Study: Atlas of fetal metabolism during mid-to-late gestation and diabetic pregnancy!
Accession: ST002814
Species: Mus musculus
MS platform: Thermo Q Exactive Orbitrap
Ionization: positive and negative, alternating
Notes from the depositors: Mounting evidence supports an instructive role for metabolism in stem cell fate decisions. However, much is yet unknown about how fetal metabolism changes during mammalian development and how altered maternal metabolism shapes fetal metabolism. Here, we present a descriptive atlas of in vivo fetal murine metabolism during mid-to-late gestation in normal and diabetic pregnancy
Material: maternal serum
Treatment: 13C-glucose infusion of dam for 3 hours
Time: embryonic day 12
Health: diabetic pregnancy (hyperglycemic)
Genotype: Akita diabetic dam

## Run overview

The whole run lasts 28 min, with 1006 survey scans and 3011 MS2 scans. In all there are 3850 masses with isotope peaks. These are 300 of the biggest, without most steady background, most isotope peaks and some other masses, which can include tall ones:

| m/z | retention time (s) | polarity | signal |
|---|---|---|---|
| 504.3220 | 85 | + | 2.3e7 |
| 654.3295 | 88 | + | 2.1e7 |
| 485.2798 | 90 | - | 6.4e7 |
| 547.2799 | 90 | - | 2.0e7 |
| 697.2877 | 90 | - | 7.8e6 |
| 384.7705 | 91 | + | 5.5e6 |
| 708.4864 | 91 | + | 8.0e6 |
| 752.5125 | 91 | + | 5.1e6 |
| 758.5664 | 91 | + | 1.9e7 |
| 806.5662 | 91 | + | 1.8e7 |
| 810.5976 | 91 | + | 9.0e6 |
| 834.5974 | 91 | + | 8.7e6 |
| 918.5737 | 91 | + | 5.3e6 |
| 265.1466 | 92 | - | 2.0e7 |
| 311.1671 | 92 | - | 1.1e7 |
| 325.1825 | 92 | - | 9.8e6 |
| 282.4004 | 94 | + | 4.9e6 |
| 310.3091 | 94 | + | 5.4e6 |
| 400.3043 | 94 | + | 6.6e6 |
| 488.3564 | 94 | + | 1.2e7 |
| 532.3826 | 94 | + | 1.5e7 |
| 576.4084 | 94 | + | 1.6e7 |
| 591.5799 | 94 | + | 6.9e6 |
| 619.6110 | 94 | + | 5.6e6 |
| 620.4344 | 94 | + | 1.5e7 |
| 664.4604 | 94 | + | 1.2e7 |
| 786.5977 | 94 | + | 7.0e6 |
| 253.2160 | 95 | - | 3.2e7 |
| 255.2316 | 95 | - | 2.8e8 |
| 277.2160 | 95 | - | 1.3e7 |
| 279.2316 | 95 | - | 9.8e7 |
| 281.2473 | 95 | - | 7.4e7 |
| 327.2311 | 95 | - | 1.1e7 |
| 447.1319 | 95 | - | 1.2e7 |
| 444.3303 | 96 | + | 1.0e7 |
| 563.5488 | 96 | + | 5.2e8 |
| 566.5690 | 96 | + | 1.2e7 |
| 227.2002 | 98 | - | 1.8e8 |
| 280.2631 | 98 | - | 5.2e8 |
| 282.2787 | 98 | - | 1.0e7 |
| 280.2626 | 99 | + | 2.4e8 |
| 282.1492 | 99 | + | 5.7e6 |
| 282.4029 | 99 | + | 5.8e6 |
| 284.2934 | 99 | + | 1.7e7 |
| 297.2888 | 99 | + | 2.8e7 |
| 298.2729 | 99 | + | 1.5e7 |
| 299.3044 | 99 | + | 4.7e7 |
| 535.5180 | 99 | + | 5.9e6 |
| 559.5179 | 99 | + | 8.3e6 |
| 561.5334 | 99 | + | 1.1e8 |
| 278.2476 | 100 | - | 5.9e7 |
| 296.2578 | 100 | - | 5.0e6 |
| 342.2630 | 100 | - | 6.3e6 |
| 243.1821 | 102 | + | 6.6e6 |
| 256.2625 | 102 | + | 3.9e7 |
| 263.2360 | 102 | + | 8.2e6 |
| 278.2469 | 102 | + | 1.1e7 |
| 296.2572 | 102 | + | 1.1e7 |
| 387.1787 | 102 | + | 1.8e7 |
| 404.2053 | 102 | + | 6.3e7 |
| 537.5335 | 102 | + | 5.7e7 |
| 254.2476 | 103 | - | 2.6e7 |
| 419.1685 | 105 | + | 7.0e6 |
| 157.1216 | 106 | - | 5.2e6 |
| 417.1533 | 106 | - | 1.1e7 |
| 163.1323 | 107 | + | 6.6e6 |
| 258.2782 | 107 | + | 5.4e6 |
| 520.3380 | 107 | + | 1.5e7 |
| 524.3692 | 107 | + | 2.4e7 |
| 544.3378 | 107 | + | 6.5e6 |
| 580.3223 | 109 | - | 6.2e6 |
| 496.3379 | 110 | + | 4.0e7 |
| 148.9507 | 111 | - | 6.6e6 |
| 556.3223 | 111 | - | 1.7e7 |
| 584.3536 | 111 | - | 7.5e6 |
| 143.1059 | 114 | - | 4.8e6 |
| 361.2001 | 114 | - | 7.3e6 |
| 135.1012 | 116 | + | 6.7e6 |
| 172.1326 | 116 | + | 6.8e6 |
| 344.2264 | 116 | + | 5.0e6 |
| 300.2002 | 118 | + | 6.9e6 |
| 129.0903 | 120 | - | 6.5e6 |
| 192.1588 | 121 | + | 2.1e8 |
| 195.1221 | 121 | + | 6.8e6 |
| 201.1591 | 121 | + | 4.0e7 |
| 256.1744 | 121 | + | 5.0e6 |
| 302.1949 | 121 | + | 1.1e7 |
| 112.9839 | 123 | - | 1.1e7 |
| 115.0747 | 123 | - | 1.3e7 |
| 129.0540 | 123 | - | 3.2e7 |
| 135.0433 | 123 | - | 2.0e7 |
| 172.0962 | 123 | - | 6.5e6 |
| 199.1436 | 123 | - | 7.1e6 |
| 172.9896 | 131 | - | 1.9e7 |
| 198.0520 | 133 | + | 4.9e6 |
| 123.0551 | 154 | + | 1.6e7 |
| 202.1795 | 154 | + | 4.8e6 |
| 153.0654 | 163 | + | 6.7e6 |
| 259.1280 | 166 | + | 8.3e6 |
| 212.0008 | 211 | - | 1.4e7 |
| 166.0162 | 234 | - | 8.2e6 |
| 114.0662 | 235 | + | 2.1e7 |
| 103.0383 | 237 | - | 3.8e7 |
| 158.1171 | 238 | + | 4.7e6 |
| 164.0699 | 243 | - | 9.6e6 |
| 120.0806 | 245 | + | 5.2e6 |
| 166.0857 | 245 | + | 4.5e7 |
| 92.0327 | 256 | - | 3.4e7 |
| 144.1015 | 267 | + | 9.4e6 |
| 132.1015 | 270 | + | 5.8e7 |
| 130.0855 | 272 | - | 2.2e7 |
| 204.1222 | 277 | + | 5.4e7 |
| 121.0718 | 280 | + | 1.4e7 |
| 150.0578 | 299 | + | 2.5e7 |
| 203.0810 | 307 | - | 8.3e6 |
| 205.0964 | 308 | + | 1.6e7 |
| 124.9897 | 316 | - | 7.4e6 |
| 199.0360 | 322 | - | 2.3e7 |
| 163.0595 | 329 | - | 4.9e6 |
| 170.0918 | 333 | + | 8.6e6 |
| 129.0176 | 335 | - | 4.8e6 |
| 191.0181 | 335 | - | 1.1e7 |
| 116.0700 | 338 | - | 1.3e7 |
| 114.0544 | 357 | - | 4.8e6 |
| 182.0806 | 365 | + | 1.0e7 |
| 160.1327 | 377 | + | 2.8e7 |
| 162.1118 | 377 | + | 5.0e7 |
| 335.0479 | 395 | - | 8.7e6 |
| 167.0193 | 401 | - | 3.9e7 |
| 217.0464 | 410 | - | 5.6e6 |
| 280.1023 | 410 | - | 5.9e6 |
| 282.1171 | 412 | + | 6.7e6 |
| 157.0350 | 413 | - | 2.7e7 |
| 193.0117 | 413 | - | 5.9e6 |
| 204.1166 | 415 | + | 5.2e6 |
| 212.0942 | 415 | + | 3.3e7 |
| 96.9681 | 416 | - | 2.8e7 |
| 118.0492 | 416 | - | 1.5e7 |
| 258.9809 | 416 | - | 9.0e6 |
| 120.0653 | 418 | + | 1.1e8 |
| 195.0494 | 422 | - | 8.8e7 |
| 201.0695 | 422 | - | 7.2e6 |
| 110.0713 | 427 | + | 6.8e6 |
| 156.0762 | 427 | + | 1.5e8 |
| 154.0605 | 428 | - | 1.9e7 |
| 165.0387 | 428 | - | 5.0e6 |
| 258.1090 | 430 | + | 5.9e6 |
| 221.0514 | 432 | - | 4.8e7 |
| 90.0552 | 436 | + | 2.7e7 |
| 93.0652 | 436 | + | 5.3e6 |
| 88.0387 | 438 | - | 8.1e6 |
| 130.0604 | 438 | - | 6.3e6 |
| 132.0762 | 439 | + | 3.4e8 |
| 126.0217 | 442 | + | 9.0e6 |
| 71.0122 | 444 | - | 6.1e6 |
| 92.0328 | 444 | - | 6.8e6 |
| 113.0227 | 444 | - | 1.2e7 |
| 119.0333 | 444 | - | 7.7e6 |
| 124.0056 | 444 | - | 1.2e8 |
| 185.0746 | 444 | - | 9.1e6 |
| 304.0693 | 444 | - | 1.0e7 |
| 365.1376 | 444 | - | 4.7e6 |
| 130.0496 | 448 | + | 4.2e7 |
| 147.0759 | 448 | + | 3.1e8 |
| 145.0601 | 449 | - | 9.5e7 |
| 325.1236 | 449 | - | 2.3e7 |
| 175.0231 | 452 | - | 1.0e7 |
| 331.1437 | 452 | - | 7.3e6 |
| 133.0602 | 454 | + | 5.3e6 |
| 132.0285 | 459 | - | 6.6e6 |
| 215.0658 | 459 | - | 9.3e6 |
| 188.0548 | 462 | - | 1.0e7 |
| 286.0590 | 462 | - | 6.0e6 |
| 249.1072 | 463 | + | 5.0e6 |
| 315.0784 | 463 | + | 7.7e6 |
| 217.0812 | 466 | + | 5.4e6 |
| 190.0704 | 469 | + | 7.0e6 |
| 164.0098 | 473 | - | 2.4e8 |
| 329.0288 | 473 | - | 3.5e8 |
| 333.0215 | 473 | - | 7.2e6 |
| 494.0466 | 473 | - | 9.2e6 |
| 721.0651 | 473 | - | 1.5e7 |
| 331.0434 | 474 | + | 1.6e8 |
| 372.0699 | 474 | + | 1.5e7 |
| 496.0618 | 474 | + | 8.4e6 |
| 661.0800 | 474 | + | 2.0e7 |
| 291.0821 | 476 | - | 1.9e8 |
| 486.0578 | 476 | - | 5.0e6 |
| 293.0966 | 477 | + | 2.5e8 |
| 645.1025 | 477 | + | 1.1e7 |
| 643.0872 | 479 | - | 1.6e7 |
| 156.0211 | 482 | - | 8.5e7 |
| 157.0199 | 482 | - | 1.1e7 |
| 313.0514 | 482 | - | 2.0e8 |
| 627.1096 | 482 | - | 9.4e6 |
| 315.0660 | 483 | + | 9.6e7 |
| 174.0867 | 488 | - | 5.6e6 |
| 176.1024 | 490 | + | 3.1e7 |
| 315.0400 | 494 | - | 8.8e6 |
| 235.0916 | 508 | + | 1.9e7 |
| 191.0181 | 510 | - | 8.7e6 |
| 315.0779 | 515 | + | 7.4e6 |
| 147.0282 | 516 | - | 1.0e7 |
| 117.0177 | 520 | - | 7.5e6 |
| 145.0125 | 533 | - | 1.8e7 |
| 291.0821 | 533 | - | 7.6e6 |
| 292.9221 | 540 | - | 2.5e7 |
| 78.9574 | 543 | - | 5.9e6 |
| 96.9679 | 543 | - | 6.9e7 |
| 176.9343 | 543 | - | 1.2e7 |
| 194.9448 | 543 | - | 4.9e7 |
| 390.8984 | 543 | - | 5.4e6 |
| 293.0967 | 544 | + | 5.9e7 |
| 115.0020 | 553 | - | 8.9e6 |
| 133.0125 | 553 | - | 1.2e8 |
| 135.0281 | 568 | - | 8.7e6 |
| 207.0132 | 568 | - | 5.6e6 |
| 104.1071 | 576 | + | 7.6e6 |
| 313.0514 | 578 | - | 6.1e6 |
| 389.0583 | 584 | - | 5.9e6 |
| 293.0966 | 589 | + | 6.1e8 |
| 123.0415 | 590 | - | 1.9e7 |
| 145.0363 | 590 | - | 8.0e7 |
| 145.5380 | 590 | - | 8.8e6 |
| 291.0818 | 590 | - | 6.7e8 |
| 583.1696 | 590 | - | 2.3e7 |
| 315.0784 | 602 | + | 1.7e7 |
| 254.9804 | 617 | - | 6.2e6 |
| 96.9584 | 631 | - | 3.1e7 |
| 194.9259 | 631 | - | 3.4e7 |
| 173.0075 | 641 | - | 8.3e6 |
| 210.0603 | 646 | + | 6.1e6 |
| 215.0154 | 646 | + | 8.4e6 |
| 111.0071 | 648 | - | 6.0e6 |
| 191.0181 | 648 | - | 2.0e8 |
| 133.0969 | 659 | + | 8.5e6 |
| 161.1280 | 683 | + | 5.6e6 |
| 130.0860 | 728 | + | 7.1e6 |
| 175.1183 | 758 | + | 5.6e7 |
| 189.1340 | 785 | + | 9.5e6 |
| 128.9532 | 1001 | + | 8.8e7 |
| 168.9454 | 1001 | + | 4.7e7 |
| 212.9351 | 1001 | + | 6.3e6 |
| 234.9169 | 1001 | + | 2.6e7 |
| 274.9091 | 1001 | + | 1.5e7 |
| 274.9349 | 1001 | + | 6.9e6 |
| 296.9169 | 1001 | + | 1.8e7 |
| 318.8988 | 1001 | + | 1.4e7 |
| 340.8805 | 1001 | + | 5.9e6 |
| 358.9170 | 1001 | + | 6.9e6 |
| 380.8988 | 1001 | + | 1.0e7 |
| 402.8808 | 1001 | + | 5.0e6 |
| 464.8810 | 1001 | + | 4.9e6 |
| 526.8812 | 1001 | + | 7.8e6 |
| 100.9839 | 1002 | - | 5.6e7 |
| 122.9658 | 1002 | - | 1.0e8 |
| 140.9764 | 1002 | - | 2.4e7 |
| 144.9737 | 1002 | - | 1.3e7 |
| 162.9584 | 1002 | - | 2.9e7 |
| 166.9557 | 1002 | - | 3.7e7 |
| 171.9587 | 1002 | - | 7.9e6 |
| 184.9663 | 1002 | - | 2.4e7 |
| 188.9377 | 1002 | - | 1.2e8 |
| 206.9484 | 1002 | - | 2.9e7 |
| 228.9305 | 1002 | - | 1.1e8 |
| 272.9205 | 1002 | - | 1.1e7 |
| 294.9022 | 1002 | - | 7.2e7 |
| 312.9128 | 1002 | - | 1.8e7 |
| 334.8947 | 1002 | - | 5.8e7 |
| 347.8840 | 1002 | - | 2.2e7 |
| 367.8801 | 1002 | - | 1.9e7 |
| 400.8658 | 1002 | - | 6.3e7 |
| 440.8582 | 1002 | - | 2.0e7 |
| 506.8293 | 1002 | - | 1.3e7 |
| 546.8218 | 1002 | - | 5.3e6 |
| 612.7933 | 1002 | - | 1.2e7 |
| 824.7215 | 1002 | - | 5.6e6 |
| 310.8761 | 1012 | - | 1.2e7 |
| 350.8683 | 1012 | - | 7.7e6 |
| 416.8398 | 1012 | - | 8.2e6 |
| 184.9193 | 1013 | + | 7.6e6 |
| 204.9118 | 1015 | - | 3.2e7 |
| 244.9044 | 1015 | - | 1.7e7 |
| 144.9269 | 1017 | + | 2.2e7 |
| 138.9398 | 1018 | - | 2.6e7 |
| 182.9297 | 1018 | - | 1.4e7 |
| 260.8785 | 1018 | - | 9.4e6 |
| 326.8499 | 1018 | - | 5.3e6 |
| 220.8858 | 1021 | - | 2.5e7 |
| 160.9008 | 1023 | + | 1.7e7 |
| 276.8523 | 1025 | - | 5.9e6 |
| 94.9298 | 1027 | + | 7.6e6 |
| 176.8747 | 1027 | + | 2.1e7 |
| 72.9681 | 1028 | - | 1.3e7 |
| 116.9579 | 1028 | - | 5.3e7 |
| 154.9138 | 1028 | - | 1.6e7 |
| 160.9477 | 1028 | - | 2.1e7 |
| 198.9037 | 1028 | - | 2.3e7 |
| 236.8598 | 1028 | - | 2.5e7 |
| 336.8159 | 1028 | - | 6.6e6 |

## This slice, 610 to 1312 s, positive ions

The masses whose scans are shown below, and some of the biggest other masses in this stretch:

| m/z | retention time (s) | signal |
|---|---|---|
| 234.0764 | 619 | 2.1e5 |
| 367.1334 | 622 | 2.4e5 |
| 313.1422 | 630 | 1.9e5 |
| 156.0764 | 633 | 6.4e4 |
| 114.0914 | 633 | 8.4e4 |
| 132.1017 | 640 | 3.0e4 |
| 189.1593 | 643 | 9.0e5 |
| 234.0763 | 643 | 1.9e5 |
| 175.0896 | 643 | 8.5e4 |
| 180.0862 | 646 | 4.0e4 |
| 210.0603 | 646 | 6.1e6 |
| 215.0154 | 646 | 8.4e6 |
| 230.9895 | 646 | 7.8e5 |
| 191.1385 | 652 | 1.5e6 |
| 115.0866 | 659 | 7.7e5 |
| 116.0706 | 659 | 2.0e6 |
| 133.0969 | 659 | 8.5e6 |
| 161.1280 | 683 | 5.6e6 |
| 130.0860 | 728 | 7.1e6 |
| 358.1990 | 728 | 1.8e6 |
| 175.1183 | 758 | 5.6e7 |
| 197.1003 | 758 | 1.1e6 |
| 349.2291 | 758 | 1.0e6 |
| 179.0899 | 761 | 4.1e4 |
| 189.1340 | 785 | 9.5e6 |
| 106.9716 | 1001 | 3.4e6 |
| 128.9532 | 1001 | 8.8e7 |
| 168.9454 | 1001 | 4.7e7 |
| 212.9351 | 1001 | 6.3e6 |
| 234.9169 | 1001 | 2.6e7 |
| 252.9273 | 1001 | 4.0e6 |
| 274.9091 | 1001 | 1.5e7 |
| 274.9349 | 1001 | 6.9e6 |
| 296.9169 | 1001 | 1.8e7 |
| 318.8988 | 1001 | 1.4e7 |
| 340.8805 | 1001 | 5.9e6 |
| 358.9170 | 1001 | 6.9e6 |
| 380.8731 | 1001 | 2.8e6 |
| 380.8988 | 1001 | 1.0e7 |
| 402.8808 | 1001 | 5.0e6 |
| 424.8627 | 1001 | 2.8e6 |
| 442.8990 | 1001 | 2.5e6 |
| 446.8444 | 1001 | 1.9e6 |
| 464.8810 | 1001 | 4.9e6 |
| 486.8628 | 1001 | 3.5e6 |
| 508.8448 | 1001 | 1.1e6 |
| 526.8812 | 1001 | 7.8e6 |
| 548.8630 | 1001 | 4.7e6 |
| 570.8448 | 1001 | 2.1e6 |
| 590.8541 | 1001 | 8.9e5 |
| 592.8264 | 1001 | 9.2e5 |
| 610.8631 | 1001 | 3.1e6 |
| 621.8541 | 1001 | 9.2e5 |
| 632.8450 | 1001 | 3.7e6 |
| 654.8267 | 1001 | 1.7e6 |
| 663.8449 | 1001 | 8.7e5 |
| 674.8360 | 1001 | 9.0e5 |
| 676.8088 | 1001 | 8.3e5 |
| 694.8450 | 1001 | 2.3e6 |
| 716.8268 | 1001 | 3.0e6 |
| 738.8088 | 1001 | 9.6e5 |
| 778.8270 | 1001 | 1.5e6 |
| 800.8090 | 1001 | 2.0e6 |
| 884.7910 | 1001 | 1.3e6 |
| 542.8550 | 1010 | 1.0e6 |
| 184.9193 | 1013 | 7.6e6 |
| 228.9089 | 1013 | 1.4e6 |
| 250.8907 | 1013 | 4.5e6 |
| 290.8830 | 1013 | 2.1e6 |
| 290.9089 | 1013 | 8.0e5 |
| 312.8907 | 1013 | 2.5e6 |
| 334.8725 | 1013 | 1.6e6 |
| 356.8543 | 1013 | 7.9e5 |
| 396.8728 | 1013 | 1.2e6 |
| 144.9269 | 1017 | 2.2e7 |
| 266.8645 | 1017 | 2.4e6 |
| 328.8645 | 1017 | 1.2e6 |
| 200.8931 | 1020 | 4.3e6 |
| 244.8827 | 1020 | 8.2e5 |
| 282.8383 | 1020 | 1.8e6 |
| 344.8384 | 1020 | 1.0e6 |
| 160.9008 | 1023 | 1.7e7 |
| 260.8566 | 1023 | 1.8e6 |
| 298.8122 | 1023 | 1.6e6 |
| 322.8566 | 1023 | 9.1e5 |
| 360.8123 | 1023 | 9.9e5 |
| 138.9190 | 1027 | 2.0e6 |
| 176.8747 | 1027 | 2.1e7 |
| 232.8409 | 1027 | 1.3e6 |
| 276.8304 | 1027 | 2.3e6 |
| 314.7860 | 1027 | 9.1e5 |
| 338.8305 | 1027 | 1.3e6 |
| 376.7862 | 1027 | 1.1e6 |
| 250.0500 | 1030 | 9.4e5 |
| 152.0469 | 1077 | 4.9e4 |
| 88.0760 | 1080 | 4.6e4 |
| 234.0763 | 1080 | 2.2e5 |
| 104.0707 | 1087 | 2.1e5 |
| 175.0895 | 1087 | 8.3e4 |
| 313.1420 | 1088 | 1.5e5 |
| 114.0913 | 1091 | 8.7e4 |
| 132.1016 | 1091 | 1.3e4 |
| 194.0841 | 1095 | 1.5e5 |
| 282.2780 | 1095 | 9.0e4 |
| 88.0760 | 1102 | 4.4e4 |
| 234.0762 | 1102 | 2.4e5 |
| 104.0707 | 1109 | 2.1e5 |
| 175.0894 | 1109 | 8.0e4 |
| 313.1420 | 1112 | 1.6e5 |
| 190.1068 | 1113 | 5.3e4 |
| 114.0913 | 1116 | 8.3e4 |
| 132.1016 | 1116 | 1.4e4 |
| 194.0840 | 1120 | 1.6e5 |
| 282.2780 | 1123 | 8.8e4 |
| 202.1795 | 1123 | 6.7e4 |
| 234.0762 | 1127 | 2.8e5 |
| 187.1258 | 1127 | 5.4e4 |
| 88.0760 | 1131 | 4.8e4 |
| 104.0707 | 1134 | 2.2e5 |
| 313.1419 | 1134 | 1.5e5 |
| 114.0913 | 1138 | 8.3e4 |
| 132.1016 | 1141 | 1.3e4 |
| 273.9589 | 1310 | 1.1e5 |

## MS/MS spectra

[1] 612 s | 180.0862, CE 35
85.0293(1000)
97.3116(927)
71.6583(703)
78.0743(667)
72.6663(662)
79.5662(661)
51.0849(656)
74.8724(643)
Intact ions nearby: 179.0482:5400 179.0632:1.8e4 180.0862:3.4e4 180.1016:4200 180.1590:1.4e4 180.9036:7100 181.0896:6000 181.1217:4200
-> Ion formula probably C6H14NO5+. A better scan would help confirm this. Some main peaks are unassigned, so the spectrum may be mixed.

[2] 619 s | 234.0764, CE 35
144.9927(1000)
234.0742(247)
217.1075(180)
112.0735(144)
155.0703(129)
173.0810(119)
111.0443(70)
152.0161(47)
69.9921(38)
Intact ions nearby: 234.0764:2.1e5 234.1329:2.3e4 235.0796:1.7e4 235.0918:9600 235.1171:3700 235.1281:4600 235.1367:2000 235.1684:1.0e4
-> [M+Na]+ of C7H17NO4S; best candidate, uncertain: C[N+](C)(CCO)CCCS(=O)(=O)[O-].
Peaks: 111.0443: C6H7O2+ | 112.0735: C4H11NNaO+ | 144.9927: C3H6NaO3S+ | 234.0742: C7H17NNaO4S+ precursor
Chance of each structure for C7H17NO4S [M+Na]+: C[N+](C)(CCO)CCCS(=O)(=O)[O-] (0.59) | something else (0.41)

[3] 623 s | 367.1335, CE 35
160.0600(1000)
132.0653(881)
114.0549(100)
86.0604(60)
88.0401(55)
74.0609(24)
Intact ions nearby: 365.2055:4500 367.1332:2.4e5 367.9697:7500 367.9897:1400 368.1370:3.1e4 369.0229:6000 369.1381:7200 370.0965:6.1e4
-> [M+H]+ of C13H22N2O10; best candidate, uncertain: O=C(O)CN(CCN(CC(=O)O)CC(=O)OCC(O)CO)CC(=O)O.
Peaks: 86.0604: C4H8NO+ | 88.0401: C3H6NO2+ | 114.0549: C5H8NO2+ | 132.0653: C5H10NO3+ | 160.0600: C6H10NO4+
Chance of each structure for C13H22N2O10 [M+H]+: O=C(O)CN(CCN(CC(=O)O)CC(=O)OCC(O)CO)CC(=O)O (0.55) | O=C(O)CN(CCOCOCCN(CC(=O)O)CC(=O)O)CC(=O)O (in silico) (0.05) | something else (0.40)

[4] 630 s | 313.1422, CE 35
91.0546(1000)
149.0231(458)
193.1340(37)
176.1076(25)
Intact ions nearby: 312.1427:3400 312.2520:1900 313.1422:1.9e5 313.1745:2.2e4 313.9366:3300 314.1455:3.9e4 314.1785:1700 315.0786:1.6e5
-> Likely Benzyl butyl phthalate, CCCCOC(=O)c1ccccc1C(=O)OCc1ccccc1 or a close isomer (C19H20O4, [M+H]+). Likely class: Benzene and substituted derivatives.
Peaks: 91.0546: C7H7+ | 149.0231: C8H5O3+

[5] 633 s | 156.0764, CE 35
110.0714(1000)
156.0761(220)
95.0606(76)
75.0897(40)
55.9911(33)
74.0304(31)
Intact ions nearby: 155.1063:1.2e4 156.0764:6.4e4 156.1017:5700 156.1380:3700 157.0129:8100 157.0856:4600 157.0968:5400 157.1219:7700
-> Ion C6H10N3O2+, likely [M+H]+ of C6H9N3O2; structure open.
Peaks: 95.0606: C5H7N2+ | 110.0714: C5H8N3+ | 156.0761: C6H10N3O2+ precursor
Chance of each structure for C6H9N3O2 [M+H]+: histidine, NC(Cc1c[nH]cn1)C(=O)O (0.38) | 3-(1-Pyrazolyl)-alanine, NC(Cn1cccn1)C(=O)O (0.06) | Cc1ncc(N)n1CC(=O)O (in silico) (0.05) | something else (0.51)

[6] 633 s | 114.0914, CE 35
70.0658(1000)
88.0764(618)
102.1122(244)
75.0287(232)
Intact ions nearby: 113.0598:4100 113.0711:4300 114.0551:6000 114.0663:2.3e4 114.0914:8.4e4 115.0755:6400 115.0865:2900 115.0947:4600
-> Ion formula probably C6H12NO+.
Peaks: 70.0658: C4H8N+ | 88.0764: C4H10NO+

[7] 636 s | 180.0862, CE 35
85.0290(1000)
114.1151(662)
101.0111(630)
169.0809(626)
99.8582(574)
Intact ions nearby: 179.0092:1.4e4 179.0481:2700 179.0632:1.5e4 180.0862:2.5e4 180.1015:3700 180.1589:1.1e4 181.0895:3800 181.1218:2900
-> Ion formula probably C6H14NO5+. Some main peaks are unassigned, so the spectrum may be mixed.

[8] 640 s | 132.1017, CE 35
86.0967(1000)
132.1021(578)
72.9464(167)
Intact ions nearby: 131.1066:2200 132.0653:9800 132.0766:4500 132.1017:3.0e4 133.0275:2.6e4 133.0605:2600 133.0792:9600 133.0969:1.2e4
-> Ion C6H14NO2+, likely [M+H]+ of C6H13NO2; structure open. Likely class: Carboxylic acids and derivatives. A better scan would help confirm this.
Peaks: 86.0967: C5H12N+ | 132.1021: C6H14NO2+ precursor
Chance of each structure for C6H13NO2 [M+H]+: Leucine, CC(C)CC(N)C(=O)O (0.45) | 2-(propylamino)propanoic acid, CCCNC(C)C(=O)O (0.04) | 2-(propan-2-ylamino)propanoic acid, CC(C)NC(C)C(=O)O (0.03) | something else (0.48)

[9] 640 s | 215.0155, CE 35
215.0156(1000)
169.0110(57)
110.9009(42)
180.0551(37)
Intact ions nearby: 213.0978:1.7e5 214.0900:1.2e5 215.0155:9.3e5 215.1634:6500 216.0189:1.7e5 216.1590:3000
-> Ion formula C6H8NaO7+; adduct and structure open.

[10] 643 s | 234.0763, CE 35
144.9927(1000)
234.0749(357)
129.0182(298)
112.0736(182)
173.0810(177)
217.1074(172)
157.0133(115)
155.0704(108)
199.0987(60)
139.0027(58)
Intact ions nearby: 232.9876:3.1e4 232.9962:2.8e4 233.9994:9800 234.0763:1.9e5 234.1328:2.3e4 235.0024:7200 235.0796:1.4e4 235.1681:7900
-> Ion C7H17NNaO4S+, likely [M+Na]+ of C7H17NO4S; structure open. Likely class: Organic sulfonic acids and derivatives. A better scan would help confirm this.
Peaks: 112.0736: C4H11NNaO+ | 144.9927: C3H6NaO3S+ | 234.0749: C7H17NNaO4S+ precursor
Chance of each structure for C7H17NO4S [M+Na]+: C[N+](C)(CCO)CCCS(=O)(=O)[O-] (0.43) | something else (0.57)

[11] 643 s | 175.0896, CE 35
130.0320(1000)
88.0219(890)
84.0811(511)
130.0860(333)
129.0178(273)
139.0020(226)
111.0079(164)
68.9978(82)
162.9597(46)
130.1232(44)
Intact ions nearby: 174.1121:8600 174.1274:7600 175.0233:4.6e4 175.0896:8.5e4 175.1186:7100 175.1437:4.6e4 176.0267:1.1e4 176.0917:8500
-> [M+H]+ of C7H14N2OS; best candidate, uncertain: N,N-dimethylmorpholine-4-carbothioamide, CN(C)C(=S)N1CCOCC1. A better scan would help confirm this. The spectrum may be mixed.
Peaks: 84.0811: C5H10N+ | 88.0219: C3H6NS+ | 130.0320: C5H8NOS+
Chance of each structure for C7H14N2OS [M+H]+: N,N-dimethylmorpholine-4-carbothioamide, CN(C)C(=S)N1CCOCC1 (0.55) | something else (0.45)

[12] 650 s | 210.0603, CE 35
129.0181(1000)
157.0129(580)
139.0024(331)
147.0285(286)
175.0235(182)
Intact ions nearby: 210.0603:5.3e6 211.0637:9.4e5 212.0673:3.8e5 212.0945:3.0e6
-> Comes out with scan 9, and together they fit one molecule, C6H8O7, as [M+Na]+ there and [M+NH4]+ here. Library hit: Citric acid; C6H8O7; [M+NH4]+; O=C(O)CC(O)(CC(=O)O)C(=O)O. Isomers are not excluded.
Peaks: 129.0181: C5H5O4+ | 147.0285: C5H7O5+ | 157.0129: C6H5O5+ | 175.0235: C6H7O6+

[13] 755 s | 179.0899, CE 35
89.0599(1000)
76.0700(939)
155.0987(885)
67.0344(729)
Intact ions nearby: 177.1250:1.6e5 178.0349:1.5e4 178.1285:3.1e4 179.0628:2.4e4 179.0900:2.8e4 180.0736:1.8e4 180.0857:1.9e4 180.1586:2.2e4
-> Ion formula probably C6H12N4NaO+. This ion alone may not settle the call. Some main peaks are unassigned, so the spectrum may be mixed.

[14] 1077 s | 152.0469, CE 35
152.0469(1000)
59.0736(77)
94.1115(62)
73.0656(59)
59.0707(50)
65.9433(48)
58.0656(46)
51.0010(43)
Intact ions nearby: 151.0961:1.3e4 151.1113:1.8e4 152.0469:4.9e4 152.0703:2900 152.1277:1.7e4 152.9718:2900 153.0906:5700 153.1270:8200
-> Ion formula probably C6H11KNO+. This ion alone may not settle the call.

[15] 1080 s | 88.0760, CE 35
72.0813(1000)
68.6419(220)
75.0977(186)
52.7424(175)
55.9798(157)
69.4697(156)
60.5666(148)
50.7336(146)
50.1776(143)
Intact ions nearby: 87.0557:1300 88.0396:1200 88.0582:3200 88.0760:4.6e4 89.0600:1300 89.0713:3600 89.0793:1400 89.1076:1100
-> Ion formula C4H10NO+; adduct and structure open. A better scan would help confirm this. Some main peaks are unassigned, so the spectrum may be mixed.

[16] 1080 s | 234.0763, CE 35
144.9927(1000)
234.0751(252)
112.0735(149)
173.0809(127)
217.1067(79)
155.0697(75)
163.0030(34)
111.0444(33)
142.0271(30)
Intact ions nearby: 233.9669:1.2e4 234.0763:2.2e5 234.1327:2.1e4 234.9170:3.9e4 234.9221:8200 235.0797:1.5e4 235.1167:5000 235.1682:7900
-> [M+Na]+ of C7H17NO4S; best candidate, uncertain: C[N+](C)(CCO)CCCS(=O)(=O)[O-].
Peaks: 112.0735: C4H11NNaO+ | 144.9927: C3H6NaO3S+ | 234.0751: C7H17NNaO4S+ precursor
Chance of each structure for C7H17NO4S [M+Na]+: C[N+](C)(CCO)CCCS(=O)(=O)[O-] (0.59) | something else (0.41)

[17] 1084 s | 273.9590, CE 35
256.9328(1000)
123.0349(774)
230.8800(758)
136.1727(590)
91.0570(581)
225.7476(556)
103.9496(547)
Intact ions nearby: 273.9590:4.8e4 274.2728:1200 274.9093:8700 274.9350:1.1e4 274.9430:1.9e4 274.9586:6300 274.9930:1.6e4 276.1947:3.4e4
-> Ion formula probably C6H5KNO9+. A better scan would help confirm this. Some main peaks are unassigned, so the spectrum may be mixed.

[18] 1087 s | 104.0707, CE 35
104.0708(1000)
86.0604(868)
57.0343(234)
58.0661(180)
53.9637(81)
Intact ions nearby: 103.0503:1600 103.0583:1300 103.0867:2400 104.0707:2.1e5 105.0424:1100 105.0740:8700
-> [M+H]+ of C4H9NO2; best candidate, uncertain: 3-aminoisobutanoic acid, CC(CN)C(=O)O.
Peaks: 57.0343: C3H5O+ | 58.0661: C3H8N+ | 86.0604: C4H8NO+ | 104.0708: C4H10NO2+ precursor
Chance of each structure for C4H9NO2 [M+H]+: 3-aminoisobutanoic acid, CC(CN)C(=O)O (0.62) | something else (0.38)

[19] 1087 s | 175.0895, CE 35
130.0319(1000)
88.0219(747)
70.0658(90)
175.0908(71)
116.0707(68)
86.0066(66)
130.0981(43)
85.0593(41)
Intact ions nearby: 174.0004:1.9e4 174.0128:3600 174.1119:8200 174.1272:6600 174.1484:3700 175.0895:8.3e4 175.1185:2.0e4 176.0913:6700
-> Ion formula probably C7H15N2OS+.
Peaks: 70.0658: C4H8N+ | 86.0066: C3H4NS+ | 88.0219: C3H6NS+ | 130.0319: C5H8NOS+ | 175.0908: C7H15N2OS+ precursor
Chance of each structure for C7H14N2OS [M+H]+: N,N-dimethylmorpholine-4-carbothioamide, CN(C)C(=S)N1CCOCC1 (0.22) | something else (0.78)

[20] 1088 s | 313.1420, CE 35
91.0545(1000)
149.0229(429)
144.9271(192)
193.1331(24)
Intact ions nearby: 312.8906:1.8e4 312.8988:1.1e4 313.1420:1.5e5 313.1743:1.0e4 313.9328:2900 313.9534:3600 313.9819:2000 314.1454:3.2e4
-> Likely Benzyl butyl phthalate, CCCCOC(=O)c1ccccc1C(=O)OCc1ccccc1 or a close isomer (C19H20O4, [M+H]+). Likely class: Benzene and substituted derivatives.
Peaks: 91.0545: C7H7+ | 149.0229: C8H5O3+

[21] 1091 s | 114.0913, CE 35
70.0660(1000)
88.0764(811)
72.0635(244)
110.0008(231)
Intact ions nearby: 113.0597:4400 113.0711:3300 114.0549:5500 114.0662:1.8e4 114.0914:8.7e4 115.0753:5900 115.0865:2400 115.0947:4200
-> Ion C6H12NO+, likely [M+H]+ of C6H11NO; structure open.
Peaks: 70.0660: C4H8N+ | 88.0764: C4H10NO+
Chance of each structure for C6H11NO [M+H]+: 2,4,5-trimethyl-2,5-dihydro-1,3-oxazole, CC1=NC(C)OC1C (0.14) | something else (0.86)

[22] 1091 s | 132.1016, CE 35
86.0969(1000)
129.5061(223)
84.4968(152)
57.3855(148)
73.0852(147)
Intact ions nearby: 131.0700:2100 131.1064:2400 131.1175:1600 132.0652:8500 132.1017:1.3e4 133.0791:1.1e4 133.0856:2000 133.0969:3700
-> Ion C6H14NO2+, likely [M+H]+ of C6H13NO2; structure open. Likely class: Carboxylic acids and derivatives. A better scan would help confirm this.
Peaks: 86.0969: C5H12N+
Chance of each structure for C6H13NO2 [M+H]+: Leucine, CC(C)CC(N)C(=O)O (0.45) | Isoleucine, CCC(C)C(N)C(=O)O (0.06) | something else (0.49)

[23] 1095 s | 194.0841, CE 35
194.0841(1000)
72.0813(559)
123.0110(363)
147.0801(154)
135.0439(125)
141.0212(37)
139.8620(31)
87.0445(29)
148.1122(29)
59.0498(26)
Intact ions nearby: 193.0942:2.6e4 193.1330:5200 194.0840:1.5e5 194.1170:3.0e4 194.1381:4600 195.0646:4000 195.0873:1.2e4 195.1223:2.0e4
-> Ion formula probably C7H16NO3S+.
Peaks: 59.0498: C3H7O+ | 72.0813: C4H10N+ | 87.0445: C4H7O2+ | 123.0110: C3H7O3S+ | 194.0841: C7H16NO3S+ precursor

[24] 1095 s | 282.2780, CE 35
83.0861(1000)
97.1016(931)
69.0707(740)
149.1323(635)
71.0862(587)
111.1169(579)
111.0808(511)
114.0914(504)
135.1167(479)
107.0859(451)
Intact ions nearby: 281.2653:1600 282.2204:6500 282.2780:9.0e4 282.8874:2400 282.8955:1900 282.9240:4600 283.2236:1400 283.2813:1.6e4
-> Ion C18H36NO+, likely [M+H]+ of C18H35NO; structure open. Likely class: Fatty Acyls.
Peaks: 69.0707: C5H9+ | 71.0862: C5H11+ | 83.0861: C6H11+ | 97.1016: C7H13+ | 107.0859: C8H11+ | 111.0808: C7H11O+ | 111.1169: C8H15+ | 114.0914: C6H12NO+ | 135.1167: C10H15+ | 149.1323: C11H17+

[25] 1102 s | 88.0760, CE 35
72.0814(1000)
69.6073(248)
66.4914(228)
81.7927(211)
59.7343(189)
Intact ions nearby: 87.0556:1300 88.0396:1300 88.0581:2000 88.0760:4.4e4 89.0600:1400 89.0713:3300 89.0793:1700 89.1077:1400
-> Ion formula C4H10NO+; adduct and structure open. A better scan would help confirm this.

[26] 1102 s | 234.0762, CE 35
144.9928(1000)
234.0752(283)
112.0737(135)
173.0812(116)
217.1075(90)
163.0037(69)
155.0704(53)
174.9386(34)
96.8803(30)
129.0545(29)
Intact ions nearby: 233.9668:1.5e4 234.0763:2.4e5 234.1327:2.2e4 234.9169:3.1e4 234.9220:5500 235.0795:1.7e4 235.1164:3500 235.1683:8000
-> [M+Na]+ of C7H17NO4S; best candidate, uncertain: C[N+](C)(CCO)CCCS(=O)(=O)[O-]. Likely class: Organic sulfonic acids and derivatives.
Peaks: 112.0737: C4H11NNaO+ | 144.9928: C3H6NaO3S+ | 163.0037: C3H8NaO4S+ | 234.0752: C7H17NNaO4S+ precursor
Chance of each structure for C7H17NO4S [M+Na]+: C[N+](C)(CCO)CCCS(=O)(=O)[O-] (0.59) | something else (0.41)

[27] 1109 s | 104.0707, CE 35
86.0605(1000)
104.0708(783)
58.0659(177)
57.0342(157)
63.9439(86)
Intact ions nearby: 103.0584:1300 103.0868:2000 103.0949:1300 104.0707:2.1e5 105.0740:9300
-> [M+H]+ of C4H9NO2; best candidate, uncertain: 3-aminoisobutanoic acid, CC(CN)C(=O)O.
Peaks: 57.0342: C3H5O+ | 58.0659: C3H8N+ | 86.0605: C4H8NO+ | 104.0708: C4H10NO2+ precursor
Chance of each structure for C4H9NO2 [M+H]+: 3-aminoisobutanoic acid, CC(CN)C(=O)O (0.62) | something else (0.38)

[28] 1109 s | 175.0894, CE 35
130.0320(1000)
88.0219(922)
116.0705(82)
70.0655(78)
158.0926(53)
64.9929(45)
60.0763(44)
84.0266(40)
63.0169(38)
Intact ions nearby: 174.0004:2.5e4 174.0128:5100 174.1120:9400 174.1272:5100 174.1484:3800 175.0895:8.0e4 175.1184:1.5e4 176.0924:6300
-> [M+H]+ of C7H14N2OS; best candidate, uncertain: N,N-dimethylmorpholine-4-carbothioamide, CN(C)C(=S)N1CCOCC1.
Peaks: 70.0655: C4H8N+ | 88.0219: C3H6NS+ | 130.0320: C5H8NOS+
Chance of each structure for C7H14N2OS [M+H]+: N,N-dimethylmorpholine-4-carbothioamide, CN(C)C(=S)N1CCOCC1 (0.58) | something else (0.42)

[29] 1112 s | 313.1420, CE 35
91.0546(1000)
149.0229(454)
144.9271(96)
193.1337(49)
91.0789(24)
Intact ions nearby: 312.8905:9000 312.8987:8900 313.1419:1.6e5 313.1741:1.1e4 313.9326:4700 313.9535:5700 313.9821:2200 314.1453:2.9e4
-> Likely Benzyl butyl phthalate, CCCCOC(=O)c1ccccc1C(=O)OCc1ccccc1 or a close isomer (C19H20O4, [M+H]+). Likely class: Benzene and substituted derivatives.
Peaks: 91.0546: C7H7+ | 149.0229: C8H5O3+

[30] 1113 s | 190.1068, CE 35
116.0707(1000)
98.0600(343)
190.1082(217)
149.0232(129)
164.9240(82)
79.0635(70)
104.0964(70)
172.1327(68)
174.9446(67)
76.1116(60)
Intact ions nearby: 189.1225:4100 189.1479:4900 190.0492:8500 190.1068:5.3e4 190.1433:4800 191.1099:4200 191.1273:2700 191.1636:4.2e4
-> Ion formula C8H16NO4+; adduct and structure open. Likely class: Carboxylic acids and derivatives. A better scan would help confirm this.
Peaks: 98.0600: C5H8NO+ | 116.0707: C5H10NO2+ | 190.1082: C8H16NO4+ precursor

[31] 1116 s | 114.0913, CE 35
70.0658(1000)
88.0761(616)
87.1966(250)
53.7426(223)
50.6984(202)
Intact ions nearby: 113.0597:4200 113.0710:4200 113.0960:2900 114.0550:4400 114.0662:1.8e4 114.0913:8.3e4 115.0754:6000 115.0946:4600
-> Ion C6H12NO+, likely [M+H]+ of C6H11NO; structure open.
Peaks: 70.0658: C4H8N+ | 88.0761: C4H10NO+
Chance of each structure for C6H13NO2 [M+H-H2O]+: 4-(2-Hydroxyethyl)morpholine, OCCN1CCOCC1 (0.16) | something else (0.84)

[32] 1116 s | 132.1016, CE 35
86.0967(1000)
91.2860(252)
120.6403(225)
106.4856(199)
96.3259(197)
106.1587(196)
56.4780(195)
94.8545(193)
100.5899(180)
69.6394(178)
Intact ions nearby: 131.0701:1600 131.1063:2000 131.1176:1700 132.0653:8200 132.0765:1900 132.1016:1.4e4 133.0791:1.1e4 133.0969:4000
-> Ion formula C6H14NO2+; adduct and structure open. A better scan would help confirm this. Some main peaks are unassigned, so the spectrum may be mixed.

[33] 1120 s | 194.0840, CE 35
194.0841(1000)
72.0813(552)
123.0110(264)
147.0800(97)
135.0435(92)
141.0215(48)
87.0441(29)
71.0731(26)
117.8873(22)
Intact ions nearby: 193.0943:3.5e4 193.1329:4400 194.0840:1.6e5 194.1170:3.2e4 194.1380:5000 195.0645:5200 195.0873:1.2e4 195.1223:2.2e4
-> Ion formula probably C7H16NO3S+.
Peaks: 72.0813: C4H10N+ | 87.0441: C4H7O2+ | 123.0110: C3H7O3S+ | 194.0841: C7H16NO3S+ precursor

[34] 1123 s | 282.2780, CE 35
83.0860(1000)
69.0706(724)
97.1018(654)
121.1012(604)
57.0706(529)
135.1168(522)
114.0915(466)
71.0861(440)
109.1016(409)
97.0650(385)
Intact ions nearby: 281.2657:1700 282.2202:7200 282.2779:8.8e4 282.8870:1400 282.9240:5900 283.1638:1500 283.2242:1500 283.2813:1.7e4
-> Ion C18H36NO+, likely [M+H]+ of C18H35NO; structure open. Likely class: Fatty Acyls.
Peaks: 57.0706: C4H9+ | 69.0706: C5H9+ | 71.0861: C5H11+ | 83.0860: C6H11+ | 97.0650: C6H9O+ | 97.1018: C7H13+ | 109.1016: C8H13+ | 114.0915: C6H12NO+ | 121.1012: C9H13+ | 135.1168: C10H15+

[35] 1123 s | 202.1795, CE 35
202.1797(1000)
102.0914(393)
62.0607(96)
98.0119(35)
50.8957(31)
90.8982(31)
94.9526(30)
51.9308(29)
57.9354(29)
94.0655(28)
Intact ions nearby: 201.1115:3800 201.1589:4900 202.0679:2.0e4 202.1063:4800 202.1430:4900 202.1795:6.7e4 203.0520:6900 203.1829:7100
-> [M+H]+ of C11H23NO2; best candidate, uncertain: 4-Hydroxy-1-(2-hydroxyethyl)-2,2,6,6-tetramethylpiperidine, CC1(C)CC(O)CC(C)(C)N1CCO.
Peaks: 62.0607: C2H8NO+ | 94.0655: C6H8N+ | 102.0914: C5H12NO+ | 202.1797: C11H24NO2+ precursor
Chance of each structure for C11H23NO2 [M+H]+: 4-Hydroxy-1-(2-hydroxyethyl)-2,2,6,6-tetramethylpiperidine, CC1(C)CC(O)CC(C)(C)N1CCO (0.60) | something else (0.40)

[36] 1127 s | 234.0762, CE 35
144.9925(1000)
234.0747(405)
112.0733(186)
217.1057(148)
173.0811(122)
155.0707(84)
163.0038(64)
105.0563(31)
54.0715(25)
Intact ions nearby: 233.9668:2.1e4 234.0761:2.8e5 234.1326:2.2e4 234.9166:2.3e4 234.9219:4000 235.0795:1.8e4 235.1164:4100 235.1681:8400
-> [M+Na]+ of C7H17NO4S; best candidate, uncertain: C[N+](C)(CCO)CCCS(=O)(=O)[O-]. Likely class: Organic sulfonic acids and derivatives.
Peaks: 112.0733: C4H11NNaO+ | 144.9925: C3H6NaO3S+ | 163.0038: C3H8NaO4S+ | 234.0747: C7H17NNaO4S+ precursor
Chance of each structure for C7H17NO4S [M+Na]+: C[N+](C)(CCO)CCCS(=O)(=O)[O-] (0.59) | something else (0.41)

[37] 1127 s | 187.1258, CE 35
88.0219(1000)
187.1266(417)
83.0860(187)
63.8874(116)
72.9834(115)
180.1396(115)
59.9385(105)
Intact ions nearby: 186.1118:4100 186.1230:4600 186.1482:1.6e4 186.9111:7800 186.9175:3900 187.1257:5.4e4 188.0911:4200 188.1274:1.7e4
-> Low-mass fragments fit 83.0860 C6H11+.

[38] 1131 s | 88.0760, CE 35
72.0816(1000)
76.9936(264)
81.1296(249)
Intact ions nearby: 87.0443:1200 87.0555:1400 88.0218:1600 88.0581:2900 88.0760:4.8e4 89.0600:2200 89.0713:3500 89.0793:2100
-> Ion formula C4H10NO+; adduct and structure open. A better scan would help confirm this.

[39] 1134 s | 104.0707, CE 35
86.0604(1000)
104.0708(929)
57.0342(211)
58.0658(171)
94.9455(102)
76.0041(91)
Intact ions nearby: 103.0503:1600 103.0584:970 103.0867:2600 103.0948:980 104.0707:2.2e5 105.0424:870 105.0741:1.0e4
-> [M+H]+ of C4H9NO2; best candidate, uncertain: 3-aminoisobutanoic acid, CC(CN)C(=O)O.
Peaks: 57.0342: C3H5O+ | 58.0658: C3H8N+ | 86.0604: C4H8NO+ | 104.0708: C4H10NO2+ precursor
Chance of each structure for C4H9NO2 [M+H]+: 3-aminoisobutanoic acid, CC(CN)C(=O)O (0.62) | something else (0.38)

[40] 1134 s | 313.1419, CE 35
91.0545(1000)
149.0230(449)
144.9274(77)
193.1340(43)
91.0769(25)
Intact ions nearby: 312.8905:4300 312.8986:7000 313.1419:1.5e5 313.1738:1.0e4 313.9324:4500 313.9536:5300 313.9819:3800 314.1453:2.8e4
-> Likely Benzyl butyl phthalate, CCCCOC(=O)c1ccccc1C(=O)OCc1ccccc1 or a close isomer (C19H20O4, [M+H]+). Likely class: Benzene and substituted derivatives.
Peaks: 91.0545: C7H7+ | 149.0230: C8H5O3+

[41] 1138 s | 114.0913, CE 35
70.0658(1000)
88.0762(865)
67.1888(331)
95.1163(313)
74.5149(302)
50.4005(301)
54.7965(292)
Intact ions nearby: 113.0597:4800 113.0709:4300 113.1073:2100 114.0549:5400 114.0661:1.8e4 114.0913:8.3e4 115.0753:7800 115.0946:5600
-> Ion C6H12NO+, likely [M+H]+ of C6H11NO; structure open.
Peaks: 70.0658: C4H8N+ | 88.0762: C4H10NO+
Chance of each structure for C6H11NO [M+H]+: 2,4,5-trimethyl-2,5-dihydro-1,3-oxazole, CC1=NC(C)OC1C (0.26) | something else (0.74)

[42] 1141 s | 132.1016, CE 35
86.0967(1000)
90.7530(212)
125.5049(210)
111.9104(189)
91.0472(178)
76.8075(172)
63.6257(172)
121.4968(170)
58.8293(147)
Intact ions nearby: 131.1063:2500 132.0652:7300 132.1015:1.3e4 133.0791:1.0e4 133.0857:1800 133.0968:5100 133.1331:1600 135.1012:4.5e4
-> Ion C6H14NO2+, likely [M+H]+ of C6H13NO2; structure open. Some main peaks are unassigned, so the spectrum may be mixed.

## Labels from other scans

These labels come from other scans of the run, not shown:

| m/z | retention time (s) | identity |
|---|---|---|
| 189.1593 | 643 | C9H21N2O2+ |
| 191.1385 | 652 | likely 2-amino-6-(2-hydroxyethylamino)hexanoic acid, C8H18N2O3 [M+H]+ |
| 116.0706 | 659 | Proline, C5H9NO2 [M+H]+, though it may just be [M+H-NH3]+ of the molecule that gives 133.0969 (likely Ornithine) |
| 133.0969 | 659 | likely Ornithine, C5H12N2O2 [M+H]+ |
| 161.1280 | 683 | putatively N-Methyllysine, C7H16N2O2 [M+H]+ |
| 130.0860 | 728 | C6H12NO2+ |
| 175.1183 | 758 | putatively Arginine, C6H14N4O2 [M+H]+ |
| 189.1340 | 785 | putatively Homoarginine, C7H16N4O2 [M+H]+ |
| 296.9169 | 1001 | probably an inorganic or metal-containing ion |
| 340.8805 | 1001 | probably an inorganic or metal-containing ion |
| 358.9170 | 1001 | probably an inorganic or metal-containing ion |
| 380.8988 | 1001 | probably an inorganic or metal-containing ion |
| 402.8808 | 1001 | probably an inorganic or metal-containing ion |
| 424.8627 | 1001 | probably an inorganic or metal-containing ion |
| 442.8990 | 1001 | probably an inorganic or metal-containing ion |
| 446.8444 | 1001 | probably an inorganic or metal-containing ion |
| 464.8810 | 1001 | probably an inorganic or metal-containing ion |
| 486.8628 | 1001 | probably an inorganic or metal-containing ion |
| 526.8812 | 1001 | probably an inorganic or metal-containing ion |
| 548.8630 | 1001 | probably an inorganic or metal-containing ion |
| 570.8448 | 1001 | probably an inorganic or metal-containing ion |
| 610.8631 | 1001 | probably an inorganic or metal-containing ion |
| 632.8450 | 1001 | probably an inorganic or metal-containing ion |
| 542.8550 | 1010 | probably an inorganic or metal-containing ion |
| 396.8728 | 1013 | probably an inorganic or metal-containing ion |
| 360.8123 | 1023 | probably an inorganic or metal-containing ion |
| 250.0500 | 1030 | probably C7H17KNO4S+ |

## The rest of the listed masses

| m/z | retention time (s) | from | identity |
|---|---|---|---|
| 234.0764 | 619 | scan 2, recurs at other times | tentatively C[N+](C)(CCO)CCCS(=O)(=O)[O-], C7H17NO4S [M+Na]+, usually a lab contaminant (perhaps background, or a peak's tail) |
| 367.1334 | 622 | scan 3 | tentatively O=C(O)CN(CCN(CC(=O)O)CC(=O)OCC(O)CO)CC(=O)O, C13H22N2O10 [M+H]+ |
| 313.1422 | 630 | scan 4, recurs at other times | likely Benzyl butyl phthalate or an isomer, C19H20O4 [M+H]+, usually a lab contaminant (perhaps background, or a peak's tail) |
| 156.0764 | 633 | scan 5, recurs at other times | probably C6H9N3O2 [M+H]+ (perhaps background, or a peak's tail) |
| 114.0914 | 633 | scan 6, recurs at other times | tentatively C6H12NO+ (perhaps background, or a peak's tail) |
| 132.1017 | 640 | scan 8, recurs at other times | probably C6H13NO2 [M+H]+ (perhaps background, or a peak's tail) |
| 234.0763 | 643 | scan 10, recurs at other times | probably C7H17NO4S [M+Na]+ (perhaps background, or a peak's tail) |
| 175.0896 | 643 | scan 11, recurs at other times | tentatively N,N-dimethylmorpholine-4-carbothioamide, C7H14N2OS [M+H]+ (the spectrum may be mixed) (perhaps background, or a peak's tail) |
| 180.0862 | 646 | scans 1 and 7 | tentatively C6H14NO5+ (the spectrum may be mixed) |
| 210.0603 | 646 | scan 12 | putatively Citric acid, C6H8O7 [M+NH4]+ |
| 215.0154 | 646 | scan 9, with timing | probably [M+Na]+ of the molecule that gives 210.0603 (putatively Citric acid) |
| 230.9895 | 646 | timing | probably [M+K]+ of the molecule that gives 210.0603 (putatively Citric acid) |
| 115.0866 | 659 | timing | probably [M+H-H2O]+ of the molecule that gives 133.0969 (likely Ornithine) |
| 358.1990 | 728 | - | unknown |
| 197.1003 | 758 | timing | probably [M+Na]+ of the molecule that gives 175.1183 (putatively Arginine) |
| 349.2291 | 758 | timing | probably [2M+H]+ of the molecule that gives 175.1183 (putatively Arginine) |
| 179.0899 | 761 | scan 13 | tentatively C6H12N4NaO+ (the spectrum may be mixed) |
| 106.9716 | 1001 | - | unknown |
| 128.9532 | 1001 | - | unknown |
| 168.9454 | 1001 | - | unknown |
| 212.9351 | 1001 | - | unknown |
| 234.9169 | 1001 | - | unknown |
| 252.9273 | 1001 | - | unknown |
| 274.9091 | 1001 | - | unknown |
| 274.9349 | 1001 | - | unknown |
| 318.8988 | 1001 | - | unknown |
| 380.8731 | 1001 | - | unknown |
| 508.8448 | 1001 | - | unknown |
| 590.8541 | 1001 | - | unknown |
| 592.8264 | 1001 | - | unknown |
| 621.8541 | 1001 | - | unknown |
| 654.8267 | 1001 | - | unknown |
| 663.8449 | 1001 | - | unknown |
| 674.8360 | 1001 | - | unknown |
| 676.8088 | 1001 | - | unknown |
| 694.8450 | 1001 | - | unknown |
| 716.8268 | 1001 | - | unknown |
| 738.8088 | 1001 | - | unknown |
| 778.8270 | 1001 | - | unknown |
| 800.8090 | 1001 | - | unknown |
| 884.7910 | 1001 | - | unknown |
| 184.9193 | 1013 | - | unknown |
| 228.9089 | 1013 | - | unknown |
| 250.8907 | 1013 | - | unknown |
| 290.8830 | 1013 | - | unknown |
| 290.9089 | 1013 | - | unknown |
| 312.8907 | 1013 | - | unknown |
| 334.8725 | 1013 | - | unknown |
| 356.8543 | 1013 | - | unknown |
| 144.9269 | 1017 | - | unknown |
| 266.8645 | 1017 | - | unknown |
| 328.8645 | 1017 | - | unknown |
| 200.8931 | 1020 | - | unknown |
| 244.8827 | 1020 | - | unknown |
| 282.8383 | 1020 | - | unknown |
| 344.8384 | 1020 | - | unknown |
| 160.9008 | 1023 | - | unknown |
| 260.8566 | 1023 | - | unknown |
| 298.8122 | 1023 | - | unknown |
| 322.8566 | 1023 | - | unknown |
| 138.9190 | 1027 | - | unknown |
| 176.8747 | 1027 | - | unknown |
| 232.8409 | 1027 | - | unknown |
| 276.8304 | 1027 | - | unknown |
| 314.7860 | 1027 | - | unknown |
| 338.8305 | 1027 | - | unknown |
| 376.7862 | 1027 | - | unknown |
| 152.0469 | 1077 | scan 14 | tentatively C6H11KNO+ |
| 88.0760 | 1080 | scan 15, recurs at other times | probably C4H10NO+ (the spectrum may be mixed) (perhaps background, or a peak's tail) |
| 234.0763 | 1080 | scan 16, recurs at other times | tentatively C[N+](C)(CCO)CCCS(=O)(=O)[O-], C7H17NO4S [M+Na]+, usually a lab contaminant (perhaps background, or a peak's tail) |
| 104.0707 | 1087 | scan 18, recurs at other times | tentatively 3-aminoisobutanoic acid, C4H9NO2 [M+H]+ (perhaps background, or a peak's tail) |
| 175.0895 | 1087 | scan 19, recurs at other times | tentatively C7H15N2OS+ (perhaps background, or a peak's tail) |
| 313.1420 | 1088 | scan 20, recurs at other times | likely Benzyl butyl phthalate or an isomer, C19H20O4 [M+H]+, usually a lab contaminant (perhaps background, or a peak's tail) |
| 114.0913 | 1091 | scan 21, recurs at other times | probably C6H11NO [M+H]+ (perhaps background, or a peak's tail) |
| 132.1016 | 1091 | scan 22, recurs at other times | probably C6H13NO2 [M+H]+ (perhaps background, or a peak's tail) |
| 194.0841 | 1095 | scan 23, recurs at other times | tentatively C7H16NO3S+ (perhaps background, or a peak's tail) |
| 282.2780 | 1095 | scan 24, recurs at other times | probably C18H35NO [M+H]+ (perhaps background, or a peak's tail) |
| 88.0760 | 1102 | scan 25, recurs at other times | probably C4H10NO+ (perhaps background, or a peak's tail) |
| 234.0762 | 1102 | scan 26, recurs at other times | tentatively C[N+](C)(CCO)CCCS(=O)(=O)[O-], C7H17NO4S [M+Na]+, usually a lab contaminant (perhaps background, or a peak's tail) |
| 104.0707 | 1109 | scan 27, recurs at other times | tentatively 3-aminoisobutanoic acid, C4H9NO2 [M+H]+ (perhaps background, or a peak's tail) |
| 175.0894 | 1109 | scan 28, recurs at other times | tentatively N,N-dimethylmorpholine-4-carbothioamide, C7H14N2OS [M+H]+ (perhaps background, or a peak's tail) |
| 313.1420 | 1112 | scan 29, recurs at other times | likely Benzyl butyl phthalate or an isomer, C19H20O4 [M+H]+, usually a lab contaminant (perhaps background, or a peak's tail) |
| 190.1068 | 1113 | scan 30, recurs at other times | probably C8H16NO4+ (perhaps background, or a peak's tail) |
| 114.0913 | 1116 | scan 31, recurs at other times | probably C6H11NO [M+H]+ (perhaps background, or a peak's tail) |
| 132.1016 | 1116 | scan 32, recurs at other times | probably C6H14NO2+ (the spectrum may be mixed) (perhaps background, or a peak's tail) |
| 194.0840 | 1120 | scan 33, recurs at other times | tentatively C7H16NO3S+ (perhaps background, or a peak's tail) |
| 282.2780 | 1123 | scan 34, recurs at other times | probably C18H35NO [M+H]+ (perhaps background, or a peak's tail) |
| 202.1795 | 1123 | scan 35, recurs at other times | tentatively 4-Hydroxy-1-(2-hydroxyethyl)-2,2,6,6-tetramethylpiperidine, C11H23NO2 [M+H]+, usually a lab contaminant (perhaps background, or a peak's tail) |
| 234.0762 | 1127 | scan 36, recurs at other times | tentatively C[N+](C)(CCO)CCCS(=O)(=O)[O-], C7H17NO4S [M+Na]+, usually a lab contaminant (perhaps background, or a peak's tail) |
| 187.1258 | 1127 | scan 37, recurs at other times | unknown (perhaps background, or a peak's tail) |
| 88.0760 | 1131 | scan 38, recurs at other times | probably C4H10NO+ (perhaps background, or a peak's tail) |
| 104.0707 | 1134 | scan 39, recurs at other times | tentatively 3-aminoisobutanoic acid, C4H9NO2 [M+H]+ (perhaps background, or a peak's tail) |
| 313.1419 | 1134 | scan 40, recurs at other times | likely Benzyl butyl phthalate or an isomer, C19H20O4 [M+H]+, usually a lab contaminant (perhaps background, or a peak's tail) |
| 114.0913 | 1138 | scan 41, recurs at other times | probably C6H11NO [M+H]+ (perhaps background, or a peak's tail) |
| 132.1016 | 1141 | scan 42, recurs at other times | probably C6H13NO2 [M+H]+ (the spectrum may be mixed) (perhaps background, or a peak's tail) |
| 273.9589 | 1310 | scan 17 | tentatively C6H5KNO9+ (the spectrum may be mixed) |

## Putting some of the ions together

- At 646 s, 3 masses probably come from one molecule, putatively Citric acid (C6H8O7): 210.0603 [M+NH4]+, 215.0154 [M+Na]+ and 230.9895 [M+K]+.
- At 659 s, 2 masses probably come from one molecule, likely Ornithine (C5H12N2O2): 133.0969 [M+H]+ and 115.0866 [M+H-H2O]+.
- At 758 s, 3 masses probably come from one molecule, putatively Arginine (C6H14N4O2): 175.1183 [M+H]+, 197.1003 [M+Na]+ and 349.2291 [2M+H]+.